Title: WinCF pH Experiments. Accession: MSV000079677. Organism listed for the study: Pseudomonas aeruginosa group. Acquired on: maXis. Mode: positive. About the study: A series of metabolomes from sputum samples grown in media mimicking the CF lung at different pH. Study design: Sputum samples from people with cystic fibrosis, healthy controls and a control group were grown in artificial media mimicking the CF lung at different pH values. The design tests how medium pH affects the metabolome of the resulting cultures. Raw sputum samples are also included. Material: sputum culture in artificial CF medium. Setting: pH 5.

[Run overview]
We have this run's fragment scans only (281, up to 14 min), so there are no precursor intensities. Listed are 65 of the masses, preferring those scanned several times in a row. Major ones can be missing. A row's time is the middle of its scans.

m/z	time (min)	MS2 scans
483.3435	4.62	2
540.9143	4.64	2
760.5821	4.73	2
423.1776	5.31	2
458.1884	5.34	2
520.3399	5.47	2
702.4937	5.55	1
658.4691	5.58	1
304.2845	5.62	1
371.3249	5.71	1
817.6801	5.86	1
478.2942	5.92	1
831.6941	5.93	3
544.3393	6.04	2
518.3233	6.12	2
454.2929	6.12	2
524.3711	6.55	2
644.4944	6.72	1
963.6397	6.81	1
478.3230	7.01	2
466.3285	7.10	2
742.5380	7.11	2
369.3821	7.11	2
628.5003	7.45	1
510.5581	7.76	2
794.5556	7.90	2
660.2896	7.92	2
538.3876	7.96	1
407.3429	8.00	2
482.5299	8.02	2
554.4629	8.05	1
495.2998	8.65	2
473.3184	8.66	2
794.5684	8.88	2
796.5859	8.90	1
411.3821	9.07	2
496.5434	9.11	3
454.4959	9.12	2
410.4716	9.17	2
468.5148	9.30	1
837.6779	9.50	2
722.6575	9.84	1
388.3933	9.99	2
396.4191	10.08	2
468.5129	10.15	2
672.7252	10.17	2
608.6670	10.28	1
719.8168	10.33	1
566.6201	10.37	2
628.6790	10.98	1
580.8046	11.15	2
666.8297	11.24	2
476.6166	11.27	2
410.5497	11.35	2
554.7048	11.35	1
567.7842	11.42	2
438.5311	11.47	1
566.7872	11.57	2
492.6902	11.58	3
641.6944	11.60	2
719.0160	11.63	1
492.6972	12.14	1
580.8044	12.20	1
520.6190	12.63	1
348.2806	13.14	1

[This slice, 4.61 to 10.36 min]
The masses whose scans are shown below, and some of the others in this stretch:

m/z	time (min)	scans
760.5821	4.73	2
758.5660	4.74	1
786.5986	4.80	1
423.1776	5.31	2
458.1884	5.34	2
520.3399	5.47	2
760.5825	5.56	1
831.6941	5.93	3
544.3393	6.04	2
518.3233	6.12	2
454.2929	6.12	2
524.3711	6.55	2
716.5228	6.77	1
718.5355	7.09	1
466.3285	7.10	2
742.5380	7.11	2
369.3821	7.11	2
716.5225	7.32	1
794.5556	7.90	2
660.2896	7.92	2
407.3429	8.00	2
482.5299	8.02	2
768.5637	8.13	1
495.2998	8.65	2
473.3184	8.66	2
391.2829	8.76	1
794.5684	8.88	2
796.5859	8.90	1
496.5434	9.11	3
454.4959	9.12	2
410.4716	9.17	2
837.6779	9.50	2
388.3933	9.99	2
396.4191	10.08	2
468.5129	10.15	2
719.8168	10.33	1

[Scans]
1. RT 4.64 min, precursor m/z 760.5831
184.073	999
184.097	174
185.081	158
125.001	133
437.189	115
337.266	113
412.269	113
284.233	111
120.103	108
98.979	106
phosphatidylcholine; PC 34:1; C42H82NO8P; [M+H]+.
Assigned peaks: 120.103 C5H14NO2+ | 125.001 C2H6O4P+ | 184.073 C5H15NO4P+ | 184.097 C9H14NO3+ | 185.081 C9H13O4+

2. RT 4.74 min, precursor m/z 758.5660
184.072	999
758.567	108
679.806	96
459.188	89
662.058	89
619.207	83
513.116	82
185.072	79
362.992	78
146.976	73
Lipid: PC 34:2 (C42H80NO8P, [M+H]+).
Assigned peaks: 184.072 C5H15NO4P+ | 758.567 C42H81NO8P+ precursor

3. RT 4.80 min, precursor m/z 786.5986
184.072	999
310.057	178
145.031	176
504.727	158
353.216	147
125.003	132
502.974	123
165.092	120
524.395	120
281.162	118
phosphatidylcholine; PC 36:2; C44H84NO8P; [M+H]+.
Assigned peaks: 281.162 C15H23NO4+•

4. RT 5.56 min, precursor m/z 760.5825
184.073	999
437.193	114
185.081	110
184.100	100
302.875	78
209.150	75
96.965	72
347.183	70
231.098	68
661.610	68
Lipid: PC 34:1 (C42H82NO8P, [M+H]+).
Assigned peaks: 184.073 C5H15NO4P+ | 185.081 C9H13O4+ | 231.098 C7H20O6P+

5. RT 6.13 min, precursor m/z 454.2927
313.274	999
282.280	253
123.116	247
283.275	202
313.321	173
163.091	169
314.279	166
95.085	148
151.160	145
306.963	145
[M+H]+ of LPE 16:0, C21H44NO7P (rule-based lipid annotation).
Assigned peaks: 95.085 C7H11+ | 123.116 C9H15+ | 282.280 C18H36NO+ | 313.274 C19H37O3+

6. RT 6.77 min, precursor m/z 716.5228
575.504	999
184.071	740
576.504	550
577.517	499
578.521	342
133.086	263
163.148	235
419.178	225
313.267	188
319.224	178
Composition C39H75NO8P+; not identified further. Likely class: Glycerophospholipids.
Assigned peaks: 163.148 C12H19+ | 575.504 C37H67O4+ | 577.517 C37H69O4+

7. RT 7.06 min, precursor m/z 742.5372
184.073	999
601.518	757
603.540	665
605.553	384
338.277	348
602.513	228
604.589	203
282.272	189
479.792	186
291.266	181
Tentative composition C41H77NO8P+.

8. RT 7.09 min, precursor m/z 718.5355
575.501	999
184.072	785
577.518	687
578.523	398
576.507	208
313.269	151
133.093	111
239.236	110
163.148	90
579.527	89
Composition C39H77NO8P+; not identified further. Likely class: Glycerophospholipids.
Assigned peaks: 163.148 C12H19+ | 184.072 C5H15NO4P+ | 239.236 C16H31O+ | 575.501 C37H67O4+ | 577.518 C37H69O4+ | 578.523 C33H73NO4P+

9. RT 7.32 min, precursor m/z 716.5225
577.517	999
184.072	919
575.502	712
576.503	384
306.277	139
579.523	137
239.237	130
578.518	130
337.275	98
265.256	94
Composition C39H75NO8P+; not identified further. Likely class: Glycerophospholipids.
Assigned peaks: 184.072 C5H15NO4P+ | 239.237 C16H31O+ | 306.277 C20H36NO+ | 575.502 C37H67O4+ | 577.517 C37H69O4+

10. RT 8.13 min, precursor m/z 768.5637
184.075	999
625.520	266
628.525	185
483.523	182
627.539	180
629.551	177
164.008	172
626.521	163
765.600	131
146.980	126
Tentative composition C42H79N3O7P+. This scan alone may not settle the call.
Assigned peaks: 184.075 C12H10NO+ | 483.523 C31H67N2O+

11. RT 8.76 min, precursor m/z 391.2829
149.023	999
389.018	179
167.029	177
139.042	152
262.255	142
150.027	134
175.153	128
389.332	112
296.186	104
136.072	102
Ion C24H39O4+, likely [M+H]+ of C24H38O4; structure open. Much of the strong signal is not assigned to this ion.

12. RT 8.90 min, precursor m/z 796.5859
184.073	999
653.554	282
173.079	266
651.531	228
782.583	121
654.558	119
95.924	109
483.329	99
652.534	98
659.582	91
Tentative composition C45H83NO8P+.
Assigned peaks: 184.073 C5H15NO4P+ | 653.554 C43H73O4+

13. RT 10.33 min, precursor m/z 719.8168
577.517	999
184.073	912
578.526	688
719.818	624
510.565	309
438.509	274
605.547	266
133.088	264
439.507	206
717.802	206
Formula: undetermined. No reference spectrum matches.

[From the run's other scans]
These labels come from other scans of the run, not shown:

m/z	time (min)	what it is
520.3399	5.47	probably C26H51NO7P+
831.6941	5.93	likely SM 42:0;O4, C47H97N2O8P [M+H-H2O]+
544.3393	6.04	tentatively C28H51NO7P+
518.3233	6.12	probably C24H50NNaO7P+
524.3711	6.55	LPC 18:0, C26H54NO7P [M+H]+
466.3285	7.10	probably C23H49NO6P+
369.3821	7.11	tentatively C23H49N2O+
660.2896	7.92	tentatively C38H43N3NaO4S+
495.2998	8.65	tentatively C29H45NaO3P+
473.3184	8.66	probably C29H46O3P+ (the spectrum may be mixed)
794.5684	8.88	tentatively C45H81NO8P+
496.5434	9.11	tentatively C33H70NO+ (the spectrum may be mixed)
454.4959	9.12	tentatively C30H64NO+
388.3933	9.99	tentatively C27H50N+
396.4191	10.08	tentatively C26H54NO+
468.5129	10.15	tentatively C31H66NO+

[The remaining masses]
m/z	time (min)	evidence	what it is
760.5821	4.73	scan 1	PC 34:1, C42H82NO8P [M+H]+
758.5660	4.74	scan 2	PC 34:2, C42H80NO8P [M+H]+
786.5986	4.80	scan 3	PC 36:2, C44H84NO8P [M+H]+
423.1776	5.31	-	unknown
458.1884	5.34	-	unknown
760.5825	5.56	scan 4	PC 34:1, C42H82NO8P [M+H]+
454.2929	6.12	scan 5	LPE 16:0, C21H44NO7P [M+H]+
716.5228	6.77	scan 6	C39H75NO8P+
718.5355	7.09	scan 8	C39H77NO8P+
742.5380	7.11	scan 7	tentatively C41H77NO8P+
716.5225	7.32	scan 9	C39H75NO8P+
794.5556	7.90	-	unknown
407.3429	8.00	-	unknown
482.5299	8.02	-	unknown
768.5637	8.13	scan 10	tentatively C42H79N3O7P+
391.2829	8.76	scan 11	probably C24H38O4 [M+H]+ (the spectrum may be mixed)
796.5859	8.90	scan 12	tentatively C45H83NO8P+
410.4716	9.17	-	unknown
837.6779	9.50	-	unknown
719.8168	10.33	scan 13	unknown